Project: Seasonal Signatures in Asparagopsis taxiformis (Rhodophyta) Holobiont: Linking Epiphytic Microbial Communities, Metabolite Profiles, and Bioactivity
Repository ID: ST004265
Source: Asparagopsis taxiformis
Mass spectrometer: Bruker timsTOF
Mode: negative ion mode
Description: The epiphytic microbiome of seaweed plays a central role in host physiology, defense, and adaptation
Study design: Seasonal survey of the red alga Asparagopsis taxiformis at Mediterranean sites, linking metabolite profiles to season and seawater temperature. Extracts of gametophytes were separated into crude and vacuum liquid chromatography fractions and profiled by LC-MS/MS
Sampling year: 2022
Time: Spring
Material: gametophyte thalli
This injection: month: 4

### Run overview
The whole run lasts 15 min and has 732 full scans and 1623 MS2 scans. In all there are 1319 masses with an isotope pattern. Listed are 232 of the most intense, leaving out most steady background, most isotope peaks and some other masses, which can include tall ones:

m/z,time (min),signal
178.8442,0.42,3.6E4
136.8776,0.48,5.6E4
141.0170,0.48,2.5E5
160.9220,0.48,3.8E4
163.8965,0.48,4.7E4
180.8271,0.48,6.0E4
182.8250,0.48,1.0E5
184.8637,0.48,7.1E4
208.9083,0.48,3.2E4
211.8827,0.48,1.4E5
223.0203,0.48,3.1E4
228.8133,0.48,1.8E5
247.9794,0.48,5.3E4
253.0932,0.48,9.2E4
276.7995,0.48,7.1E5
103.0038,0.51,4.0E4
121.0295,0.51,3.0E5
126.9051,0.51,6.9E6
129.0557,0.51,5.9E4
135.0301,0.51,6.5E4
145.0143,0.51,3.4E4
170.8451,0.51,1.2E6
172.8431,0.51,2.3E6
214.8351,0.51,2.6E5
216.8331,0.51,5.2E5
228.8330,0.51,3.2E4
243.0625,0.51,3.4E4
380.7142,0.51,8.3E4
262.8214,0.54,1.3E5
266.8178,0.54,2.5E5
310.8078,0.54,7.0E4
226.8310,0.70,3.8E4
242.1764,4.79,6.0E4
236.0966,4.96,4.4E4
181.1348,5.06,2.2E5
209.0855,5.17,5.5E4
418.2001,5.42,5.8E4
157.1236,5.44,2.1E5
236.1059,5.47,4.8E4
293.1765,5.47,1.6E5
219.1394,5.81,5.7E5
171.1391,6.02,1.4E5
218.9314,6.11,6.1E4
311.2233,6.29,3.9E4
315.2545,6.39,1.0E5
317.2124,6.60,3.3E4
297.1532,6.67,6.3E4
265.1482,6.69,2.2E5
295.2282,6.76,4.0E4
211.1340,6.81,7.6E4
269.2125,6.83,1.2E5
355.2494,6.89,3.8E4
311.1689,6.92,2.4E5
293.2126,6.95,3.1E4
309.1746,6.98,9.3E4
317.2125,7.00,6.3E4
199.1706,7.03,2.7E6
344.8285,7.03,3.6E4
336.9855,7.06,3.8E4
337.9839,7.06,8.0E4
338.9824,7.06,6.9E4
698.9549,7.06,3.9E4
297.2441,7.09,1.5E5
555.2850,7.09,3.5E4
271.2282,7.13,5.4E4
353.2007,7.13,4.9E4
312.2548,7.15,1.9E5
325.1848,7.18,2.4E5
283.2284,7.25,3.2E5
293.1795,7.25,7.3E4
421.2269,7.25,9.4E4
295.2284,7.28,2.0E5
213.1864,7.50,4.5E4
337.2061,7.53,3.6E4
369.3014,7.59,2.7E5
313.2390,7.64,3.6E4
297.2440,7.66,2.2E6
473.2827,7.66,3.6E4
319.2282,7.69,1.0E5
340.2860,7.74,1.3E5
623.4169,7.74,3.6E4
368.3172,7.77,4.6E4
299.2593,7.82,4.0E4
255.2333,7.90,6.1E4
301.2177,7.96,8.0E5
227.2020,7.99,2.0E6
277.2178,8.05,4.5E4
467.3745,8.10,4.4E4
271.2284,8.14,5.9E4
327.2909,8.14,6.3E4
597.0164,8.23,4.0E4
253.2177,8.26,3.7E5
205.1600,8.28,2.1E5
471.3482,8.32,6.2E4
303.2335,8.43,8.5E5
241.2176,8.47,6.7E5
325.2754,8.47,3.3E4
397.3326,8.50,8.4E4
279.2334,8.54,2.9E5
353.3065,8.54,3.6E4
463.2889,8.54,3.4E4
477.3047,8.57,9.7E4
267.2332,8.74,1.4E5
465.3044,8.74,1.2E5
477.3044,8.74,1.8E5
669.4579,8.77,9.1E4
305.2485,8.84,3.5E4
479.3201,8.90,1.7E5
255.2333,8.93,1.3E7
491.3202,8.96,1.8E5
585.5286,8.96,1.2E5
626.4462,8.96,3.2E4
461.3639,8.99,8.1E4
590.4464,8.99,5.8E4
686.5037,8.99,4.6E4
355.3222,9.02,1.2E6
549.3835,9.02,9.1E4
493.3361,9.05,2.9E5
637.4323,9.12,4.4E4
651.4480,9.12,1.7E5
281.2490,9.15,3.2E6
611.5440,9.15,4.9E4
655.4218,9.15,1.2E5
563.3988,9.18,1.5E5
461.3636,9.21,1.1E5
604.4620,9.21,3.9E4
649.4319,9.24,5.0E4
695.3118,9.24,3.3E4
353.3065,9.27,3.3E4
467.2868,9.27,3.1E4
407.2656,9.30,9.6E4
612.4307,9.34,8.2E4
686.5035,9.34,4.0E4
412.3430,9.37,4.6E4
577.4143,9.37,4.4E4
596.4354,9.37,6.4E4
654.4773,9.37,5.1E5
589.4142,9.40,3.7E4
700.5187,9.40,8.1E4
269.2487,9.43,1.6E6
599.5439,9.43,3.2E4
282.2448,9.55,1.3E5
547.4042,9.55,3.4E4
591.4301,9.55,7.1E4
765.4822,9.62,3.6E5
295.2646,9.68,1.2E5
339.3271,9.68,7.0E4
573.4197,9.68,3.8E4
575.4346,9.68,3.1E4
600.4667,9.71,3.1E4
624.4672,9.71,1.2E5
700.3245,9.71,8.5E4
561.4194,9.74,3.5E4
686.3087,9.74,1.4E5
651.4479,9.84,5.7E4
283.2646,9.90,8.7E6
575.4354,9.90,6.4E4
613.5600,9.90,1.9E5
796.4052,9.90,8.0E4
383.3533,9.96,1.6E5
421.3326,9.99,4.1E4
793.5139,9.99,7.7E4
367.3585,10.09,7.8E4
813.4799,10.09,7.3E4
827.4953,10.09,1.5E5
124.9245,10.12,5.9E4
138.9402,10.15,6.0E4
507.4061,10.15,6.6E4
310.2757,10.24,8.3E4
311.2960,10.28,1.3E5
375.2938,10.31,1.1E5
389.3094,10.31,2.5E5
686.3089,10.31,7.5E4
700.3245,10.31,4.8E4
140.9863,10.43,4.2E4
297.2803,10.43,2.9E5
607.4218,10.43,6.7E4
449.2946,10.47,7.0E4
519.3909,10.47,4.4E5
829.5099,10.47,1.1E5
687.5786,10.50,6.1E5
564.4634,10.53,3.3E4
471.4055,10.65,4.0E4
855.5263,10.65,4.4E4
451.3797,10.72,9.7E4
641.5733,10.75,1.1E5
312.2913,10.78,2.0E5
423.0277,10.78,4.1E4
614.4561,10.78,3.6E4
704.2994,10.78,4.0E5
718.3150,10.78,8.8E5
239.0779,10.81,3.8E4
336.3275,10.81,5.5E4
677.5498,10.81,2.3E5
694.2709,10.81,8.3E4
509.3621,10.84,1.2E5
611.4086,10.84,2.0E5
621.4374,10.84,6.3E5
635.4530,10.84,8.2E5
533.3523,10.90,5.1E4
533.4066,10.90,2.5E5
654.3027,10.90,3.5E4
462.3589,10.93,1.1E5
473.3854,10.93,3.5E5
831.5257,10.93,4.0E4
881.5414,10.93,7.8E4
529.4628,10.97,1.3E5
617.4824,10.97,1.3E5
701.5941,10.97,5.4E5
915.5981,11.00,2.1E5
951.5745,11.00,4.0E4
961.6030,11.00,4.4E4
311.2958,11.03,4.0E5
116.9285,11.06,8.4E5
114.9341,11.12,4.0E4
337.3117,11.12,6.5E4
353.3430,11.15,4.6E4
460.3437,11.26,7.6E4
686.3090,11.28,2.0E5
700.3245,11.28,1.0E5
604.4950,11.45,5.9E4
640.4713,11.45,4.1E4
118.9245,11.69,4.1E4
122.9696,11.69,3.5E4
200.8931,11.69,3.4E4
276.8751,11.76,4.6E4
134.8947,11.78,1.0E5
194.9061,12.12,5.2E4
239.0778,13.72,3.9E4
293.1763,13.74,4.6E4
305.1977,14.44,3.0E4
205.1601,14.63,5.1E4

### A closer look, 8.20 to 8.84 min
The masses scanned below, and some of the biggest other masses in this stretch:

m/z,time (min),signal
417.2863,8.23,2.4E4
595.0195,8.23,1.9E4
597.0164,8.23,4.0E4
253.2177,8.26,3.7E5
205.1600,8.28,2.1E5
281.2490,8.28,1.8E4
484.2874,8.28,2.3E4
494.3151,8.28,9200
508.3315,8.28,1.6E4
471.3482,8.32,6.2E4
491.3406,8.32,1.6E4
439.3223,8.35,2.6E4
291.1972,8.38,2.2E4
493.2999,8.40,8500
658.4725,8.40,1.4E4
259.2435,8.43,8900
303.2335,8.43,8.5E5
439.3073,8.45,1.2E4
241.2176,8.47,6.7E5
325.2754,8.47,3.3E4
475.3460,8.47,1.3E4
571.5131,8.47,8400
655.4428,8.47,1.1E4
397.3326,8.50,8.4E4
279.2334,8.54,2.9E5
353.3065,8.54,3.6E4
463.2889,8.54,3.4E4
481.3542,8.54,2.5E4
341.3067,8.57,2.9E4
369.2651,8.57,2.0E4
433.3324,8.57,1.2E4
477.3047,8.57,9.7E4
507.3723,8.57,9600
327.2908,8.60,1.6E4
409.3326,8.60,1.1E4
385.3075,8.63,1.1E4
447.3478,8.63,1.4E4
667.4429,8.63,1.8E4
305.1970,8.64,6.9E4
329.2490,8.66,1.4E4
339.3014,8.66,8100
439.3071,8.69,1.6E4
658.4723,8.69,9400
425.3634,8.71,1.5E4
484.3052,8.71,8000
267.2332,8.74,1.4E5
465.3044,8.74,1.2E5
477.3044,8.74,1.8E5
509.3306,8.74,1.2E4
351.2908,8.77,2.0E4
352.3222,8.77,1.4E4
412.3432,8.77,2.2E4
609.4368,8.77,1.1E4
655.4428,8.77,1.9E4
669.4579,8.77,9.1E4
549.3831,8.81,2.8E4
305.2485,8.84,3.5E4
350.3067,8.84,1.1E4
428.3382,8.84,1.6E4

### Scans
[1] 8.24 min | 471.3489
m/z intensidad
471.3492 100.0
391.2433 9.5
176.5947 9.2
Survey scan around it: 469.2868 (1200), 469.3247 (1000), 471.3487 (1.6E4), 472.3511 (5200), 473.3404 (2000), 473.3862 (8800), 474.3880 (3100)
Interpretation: Ion formula C30H47O4-; adduct and structure open. A better scan would help confirm this.

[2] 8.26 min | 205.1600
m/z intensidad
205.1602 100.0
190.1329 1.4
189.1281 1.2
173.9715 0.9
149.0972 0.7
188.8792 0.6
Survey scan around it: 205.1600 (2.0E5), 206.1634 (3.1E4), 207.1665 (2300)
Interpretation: Likely formula C14H22O ([M-H]-, ion C14H21O-).

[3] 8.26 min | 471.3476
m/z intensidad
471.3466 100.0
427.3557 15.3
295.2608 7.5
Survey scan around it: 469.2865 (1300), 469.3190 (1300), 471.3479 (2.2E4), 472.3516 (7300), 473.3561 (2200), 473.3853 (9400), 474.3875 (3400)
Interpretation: Ion formula C30H47O4-; adduct and structure open. A better scan would help confirm this.

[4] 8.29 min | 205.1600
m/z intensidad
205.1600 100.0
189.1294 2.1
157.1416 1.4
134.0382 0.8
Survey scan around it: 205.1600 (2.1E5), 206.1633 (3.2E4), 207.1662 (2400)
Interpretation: Likely formula C14H22O ([M-H]-, ion C14H21O-).

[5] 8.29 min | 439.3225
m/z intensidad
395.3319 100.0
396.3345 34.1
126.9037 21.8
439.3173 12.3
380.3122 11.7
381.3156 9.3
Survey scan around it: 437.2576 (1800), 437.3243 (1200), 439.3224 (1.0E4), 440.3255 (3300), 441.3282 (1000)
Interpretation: Likely formula C29H44O3 ([M-H]-, ion C29H43O3-).
Assigned peaks: 439.3173 C29H43O3- (precursor); 395.3319 C28H43O- (CO2 lost); 381.3156 C27H41O- (C2H2O2 lost)

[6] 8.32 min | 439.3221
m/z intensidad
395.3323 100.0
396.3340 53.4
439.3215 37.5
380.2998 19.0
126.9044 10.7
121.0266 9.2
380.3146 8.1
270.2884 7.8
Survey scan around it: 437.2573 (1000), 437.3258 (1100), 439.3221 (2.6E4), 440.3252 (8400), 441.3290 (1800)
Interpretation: Likely formula C29H44O3 ([M-H]-, ion C29H43O3-).
Assigned peaks: 439.3215 C29H43O3- (precursor); 395.3323 C28H43O- (CO2 lost)

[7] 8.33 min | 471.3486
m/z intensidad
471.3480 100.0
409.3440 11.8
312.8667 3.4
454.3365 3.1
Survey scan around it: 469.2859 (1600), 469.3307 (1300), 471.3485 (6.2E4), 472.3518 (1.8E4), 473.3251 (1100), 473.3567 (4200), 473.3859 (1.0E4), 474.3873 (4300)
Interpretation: Ion formula C30H47O4-; adduct and structure open. A better scan would help confirm this.

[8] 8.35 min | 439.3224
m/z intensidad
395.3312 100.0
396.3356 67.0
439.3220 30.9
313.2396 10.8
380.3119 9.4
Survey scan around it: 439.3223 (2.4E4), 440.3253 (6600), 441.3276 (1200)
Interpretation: Likely formula C29H44O3 ([M-H]-, ion C29H43O3-).
Assigned peaks: 439.3220 C29H43O3- (precursor); 395.3312 C28H43O- (CO2 lost)

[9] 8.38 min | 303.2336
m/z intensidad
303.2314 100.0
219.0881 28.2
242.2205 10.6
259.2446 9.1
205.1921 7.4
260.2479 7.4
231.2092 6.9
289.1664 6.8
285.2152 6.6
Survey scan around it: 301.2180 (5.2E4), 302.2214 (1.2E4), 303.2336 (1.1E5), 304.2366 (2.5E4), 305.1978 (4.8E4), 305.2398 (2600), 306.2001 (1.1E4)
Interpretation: Ion formula C20H31O2-; adduct and structure open. A better scan would help confirm this.

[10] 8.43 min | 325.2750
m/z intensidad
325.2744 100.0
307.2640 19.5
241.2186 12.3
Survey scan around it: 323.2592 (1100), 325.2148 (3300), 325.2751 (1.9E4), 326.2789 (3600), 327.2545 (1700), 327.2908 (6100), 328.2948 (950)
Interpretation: Ion formula C20H37O3-; adduct and structure open. A better scan would help confirm this.
Assigned peaks: 325.2744 C20H37O3- (precursor); 307.2640 C20H35O2- (H2O lost)

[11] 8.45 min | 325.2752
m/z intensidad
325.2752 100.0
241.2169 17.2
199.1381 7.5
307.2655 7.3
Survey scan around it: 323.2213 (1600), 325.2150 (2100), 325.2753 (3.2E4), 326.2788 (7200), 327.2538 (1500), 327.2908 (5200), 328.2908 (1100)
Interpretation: Ion formula C20H37O3-; adduct and structure open.
Assigned peaks: 325.2752 C20H37O3- (precursor); 307.2655 C20H35O2- (H2O lost); 241.2169 C15H29O2- (C5H8O lost)

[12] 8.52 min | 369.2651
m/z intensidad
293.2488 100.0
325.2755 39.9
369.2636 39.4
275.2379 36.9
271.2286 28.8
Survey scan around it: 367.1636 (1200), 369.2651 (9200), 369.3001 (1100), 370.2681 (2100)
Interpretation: Ion formula C21H37O5-; adduct and structure open.
Assigned peaks: 369.2636 C21H37O5- (precursor); 325.2755 C20H37O3- (CO2 lost); 293.2488 C19H33O2- (C2H4O3 lost); 275.2379 C19H31O- (C2H6O4 lost); 271.2286 C16H31O3- (C5H6O2 lost)

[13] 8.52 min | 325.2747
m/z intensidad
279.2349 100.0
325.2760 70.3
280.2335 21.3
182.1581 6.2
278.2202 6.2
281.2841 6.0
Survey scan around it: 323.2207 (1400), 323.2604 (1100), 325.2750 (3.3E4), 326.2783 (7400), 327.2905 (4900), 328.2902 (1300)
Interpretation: Ion formula C20H37O3-; adduct and structure open. A better scan would help confirm this.

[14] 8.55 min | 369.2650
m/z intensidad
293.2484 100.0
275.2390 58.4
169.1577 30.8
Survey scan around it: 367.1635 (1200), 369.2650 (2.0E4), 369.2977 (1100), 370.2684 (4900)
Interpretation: Ion formula C21H37O5-; adduct and structure open.
Assigned peaks: 293.2484 C19H33O2- (C2H4O3 lost); 275.2390 C19H31O- (C2H6O4 lost)
Candidates for C21H38O5 [M-H]-, with the chance of each: 18% CCCCCCC=CC1C(CO)CCC1CCCCCC(O)(O)C(=O)O; 15% CCCCCC(C=CC1CCCC1CCCCCC(O)(O)C(=O)O)CO; 7% CCCCCC(O)CCC1C(OC)CC(=O)C1CCCCCCC(=O)O; 60% none of these

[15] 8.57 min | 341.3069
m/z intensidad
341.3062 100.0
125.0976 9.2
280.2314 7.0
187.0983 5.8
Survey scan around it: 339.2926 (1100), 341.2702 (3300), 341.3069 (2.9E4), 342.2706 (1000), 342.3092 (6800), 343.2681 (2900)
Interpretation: Ion formula C21H41O3-; adduct and structure open.

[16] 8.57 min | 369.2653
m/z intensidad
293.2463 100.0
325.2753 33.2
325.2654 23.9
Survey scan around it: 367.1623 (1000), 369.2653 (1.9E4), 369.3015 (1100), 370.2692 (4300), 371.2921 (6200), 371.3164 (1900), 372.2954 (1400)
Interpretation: Ion formula C21H37O5-; adduct and structure open. A better scan would help confirm this.

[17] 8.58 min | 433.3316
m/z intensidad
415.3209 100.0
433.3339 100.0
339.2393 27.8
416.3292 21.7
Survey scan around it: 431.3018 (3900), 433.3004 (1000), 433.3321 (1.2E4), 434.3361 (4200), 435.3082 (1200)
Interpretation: Tentative composition C27H45O4-.
Assigned peaks: 433.3339 C27H45O4- (precursor); 416.3292 C27H44O3-•; 415.3209 C27H43O3- (H2O lost)

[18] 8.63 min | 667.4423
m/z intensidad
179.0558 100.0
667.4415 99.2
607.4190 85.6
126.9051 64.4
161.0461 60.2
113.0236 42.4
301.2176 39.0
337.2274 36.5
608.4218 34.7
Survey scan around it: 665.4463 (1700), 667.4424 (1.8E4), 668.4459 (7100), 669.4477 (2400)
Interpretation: Tentative composition C37H63O10-.
Assigned peaks: 667.4415 C37H63O10- (precursor); 301.2176 C20H29O2-; 179.0558 C6H11O6-; 161.0461 C6H9O5-; 113.0236 C5H5O3-

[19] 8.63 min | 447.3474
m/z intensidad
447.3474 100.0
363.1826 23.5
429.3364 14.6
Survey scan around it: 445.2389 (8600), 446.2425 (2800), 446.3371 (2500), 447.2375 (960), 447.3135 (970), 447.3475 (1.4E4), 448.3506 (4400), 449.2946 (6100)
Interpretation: Likely formula C28H48O4 ([M-H]-, ion C28H47O4-).

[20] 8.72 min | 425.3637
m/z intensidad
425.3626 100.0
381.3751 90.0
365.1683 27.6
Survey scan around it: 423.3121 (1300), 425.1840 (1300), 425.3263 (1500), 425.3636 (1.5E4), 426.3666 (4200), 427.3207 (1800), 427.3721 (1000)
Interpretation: Tentative composition C26H49O4-. A better scan would help confirm this.
Assigned peaks: 425.3626 C26H49O4- (precursor); 381.3751 C25H49O2- (CO2 lost)

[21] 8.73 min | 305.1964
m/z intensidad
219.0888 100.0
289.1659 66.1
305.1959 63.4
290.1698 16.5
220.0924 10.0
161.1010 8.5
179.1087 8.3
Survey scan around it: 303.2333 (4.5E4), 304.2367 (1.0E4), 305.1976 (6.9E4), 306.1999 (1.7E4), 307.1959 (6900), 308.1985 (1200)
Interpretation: Tentative composition C15H29O6-. A better scan would help confirm this.

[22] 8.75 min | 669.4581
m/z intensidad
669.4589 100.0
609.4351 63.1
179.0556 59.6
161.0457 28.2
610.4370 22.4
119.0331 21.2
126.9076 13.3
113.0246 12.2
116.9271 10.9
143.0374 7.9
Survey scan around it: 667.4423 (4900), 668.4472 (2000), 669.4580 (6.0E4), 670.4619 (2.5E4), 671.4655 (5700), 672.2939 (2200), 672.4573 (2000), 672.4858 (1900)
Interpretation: Tentative composition C37H65O10-.
Assigned peaks: 669.4589 C37H65O10- (precursor); 609.4351 C35H61O8- (C2H4O2 lost); 179.0556 C6H11O6-; 161.0457 C6H9O5-; 113.0246 C5H5O3-
Candidates for C35H62O8 [M+CH3COO]-, with the chance of each: 13% CCC(CCC(C)C1CCC2C3CC(O)C4(O)CC(OC5OC(CO)C(O)C(O)C5O)CCC4(C)C3CCC12C)C(C)C; 87% none of these

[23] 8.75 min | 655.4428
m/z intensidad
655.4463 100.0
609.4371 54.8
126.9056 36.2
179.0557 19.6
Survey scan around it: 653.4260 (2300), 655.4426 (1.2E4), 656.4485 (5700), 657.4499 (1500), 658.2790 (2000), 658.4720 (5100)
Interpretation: Comes out with scan 22, and the two masses fit one molecule, C35H62O8, as [M+CH3COO]- there and [M+HCOO]- here. So this ion is probably C36H63O10-.
Assigned peaks: 655.4463 C36H63O10- (precursor); 609.4371 C35H61O8- (CH2O2 lost); 179.0557 C6H11O6-

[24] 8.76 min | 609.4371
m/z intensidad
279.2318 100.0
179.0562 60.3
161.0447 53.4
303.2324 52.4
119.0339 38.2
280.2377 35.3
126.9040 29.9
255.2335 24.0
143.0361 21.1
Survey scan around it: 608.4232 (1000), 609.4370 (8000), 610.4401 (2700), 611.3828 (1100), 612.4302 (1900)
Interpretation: Elutes with scan 22, and together they fit one molecule, C35H62O8, as [M+CH3COO]- there and [M-H]- here. That would make the ion C35H61O8-.

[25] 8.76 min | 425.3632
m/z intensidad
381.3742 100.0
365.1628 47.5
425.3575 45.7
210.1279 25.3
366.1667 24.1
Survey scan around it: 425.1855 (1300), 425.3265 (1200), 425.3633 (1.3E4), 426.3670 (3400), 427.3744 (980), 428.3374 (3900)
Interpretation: Ion formula C26H49O4-; adduct and structure open.
Assigned peaks: 381.3742 C25H49O2- (CO2 lost)

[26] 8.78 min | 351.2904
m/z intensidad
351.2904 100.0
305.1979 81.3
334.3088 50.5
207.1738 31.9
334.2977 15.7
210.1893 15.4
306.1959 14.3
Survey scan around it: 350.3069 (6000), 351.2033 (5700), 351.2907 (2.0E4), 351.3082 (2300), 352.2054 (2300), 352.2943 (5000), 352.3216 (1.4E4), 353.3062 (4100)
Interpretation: Ion formula C22H39O3-; adduct and structure open. A better scan would help confirm this. Much of the strong signal is not assigned to this ion.

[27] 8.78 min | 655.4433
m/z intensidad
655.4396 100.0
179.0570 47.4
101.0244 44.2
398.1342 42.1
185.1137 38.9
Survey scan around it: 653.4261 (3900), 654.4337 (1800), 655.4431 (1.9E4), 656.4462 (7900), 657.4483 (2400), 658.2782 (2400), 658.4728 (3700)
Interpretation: Comes out with scan 22, and the two masses fit one molecule, C35H62O8, as [M+CH3COO]- there and [M+HCOO]- here. The ion is then C36H63O10-.
Assigned peaks: 655.4396 C36H63O10- (precursor); 179.0570 C6H11O6-; 101.0244 C4H5O3-

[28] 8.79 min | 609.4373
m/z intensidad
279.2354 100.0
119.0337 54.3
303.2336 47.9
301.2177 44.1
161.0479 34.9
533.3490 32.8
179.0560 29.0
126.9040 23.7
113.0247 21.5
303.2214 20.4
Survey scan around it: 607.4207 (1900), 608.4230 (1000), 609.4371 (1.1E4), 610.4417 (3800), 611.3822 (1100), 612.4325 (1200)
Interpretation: Appears at about the same time as scan 22, and the two masses fit one molecule, C35H62O8, as [M+CH3COO]- there and [M-H]- here. So this ion is probably C35H61O8-.

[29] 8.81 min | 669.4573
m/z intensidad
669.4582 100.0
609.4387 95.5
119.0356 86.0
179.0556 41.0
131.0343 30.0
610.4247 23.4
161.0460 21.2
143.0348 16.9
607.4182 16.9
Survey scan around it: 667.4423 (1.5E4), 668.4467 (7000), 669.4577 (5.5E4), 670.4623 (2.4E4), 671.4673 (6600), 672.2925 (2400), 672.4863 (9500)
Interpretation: Tentative composition C37H65O10-.
Assigned peaks: 669.4582 C37H65O10- (precursor); 609.4387 C35H61O8- (C2H4O2 lost); 179.0556 C6H11O6-; 161.0460 C6H9O5-; 143.0348 C6H7O4-; 131.0343 C5H7O4-; 119.0356 C4H7O4-
Candidates for C35H62O8 [M+CH3COO]-, with the chance of each: 13% CCC(CCC(C)C1CCC2C3CC(O)C4(O)CC(OC5OC(CO)C(O)C(O)C5O)CCC4(C)C3CCC12C)C(C)C; 87% none of these

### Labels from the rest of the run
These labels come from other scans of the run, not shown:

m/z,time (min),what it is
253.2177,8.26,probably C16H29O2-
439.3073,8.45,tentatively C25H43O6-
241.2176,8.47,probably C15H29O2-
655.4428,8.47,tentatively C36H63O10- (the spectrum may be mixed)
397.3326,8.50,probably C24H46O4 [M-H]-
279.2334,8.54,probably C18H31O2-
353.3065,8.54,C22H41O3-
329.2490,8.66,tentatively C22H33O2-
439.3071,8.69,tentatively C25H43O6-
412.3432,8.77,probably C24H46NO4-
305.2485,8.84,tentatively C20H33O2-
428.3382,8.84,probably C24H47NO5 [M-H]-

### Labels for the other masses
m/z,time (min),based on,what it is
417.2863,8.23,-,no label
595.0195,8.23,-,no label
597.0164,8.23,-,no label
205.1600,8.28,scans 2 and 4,probably C14H22O [M-H]-
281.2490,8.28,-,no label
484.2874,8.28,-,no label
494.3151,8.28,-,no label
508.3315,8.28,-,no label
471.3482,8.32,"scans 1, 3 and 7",probably C30H47O4-
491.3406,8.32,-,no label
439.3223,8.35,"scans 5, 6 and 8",probably C29H44O3 [M-H]-
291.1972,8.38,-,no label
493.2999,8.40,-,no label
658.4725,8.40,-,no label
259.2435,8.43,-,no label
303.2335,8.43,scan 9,probably C20H31O2-
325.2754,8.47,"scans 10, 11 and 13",probably C20H37O3-
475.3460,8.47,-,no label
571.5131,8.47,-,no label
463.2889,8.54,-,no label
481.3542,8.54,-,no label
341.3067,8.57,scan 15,probably C21H41O3-
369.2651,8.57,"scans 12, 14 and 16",C21H37O5-
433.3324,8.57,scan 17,tentatively C27H45O4-
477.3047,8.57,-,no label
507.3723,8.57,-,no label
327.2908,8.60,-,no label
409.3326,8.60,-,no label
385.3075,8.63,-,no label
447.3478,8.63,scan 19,probably C28H48O4 [M-H]-
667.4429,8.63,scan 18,tentatively C37H63O10-
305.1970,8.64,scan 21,tentatively C15H29O6-
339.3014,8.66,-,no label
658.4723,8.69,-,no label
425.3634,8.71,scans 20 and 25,tentatively C26H49O4-
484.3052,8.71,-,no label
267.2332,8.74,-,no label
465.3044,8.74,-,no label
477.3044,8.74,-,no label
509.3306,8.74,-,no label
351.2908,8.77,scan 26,probably C22H39O3- (the spectrum may be mixed)
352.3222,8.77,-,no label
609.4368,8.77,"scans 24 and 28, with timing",probably [M-H]- of the molecule that gives 669.4579 (tentatively C35H62O8)
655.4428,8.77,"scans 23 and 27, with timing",probably [M+HCOO]- of the molecule that gives 669.4579 (tentatively C35H62O8)
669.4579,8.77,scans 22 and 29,"tentatively C37H65O10-, which with 609.4368 and 655.4428 fits [M+CH3COO]- of C35H62O8"
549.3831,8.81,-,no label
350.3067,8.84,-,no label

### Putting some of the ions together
- At 8.77 min, 3 masses probably come from one molecule, C35H62O8: 669.4579 [M+CH3COO]-, 609.4368 [M-H]- and 655.4428 [M+HCOO]-.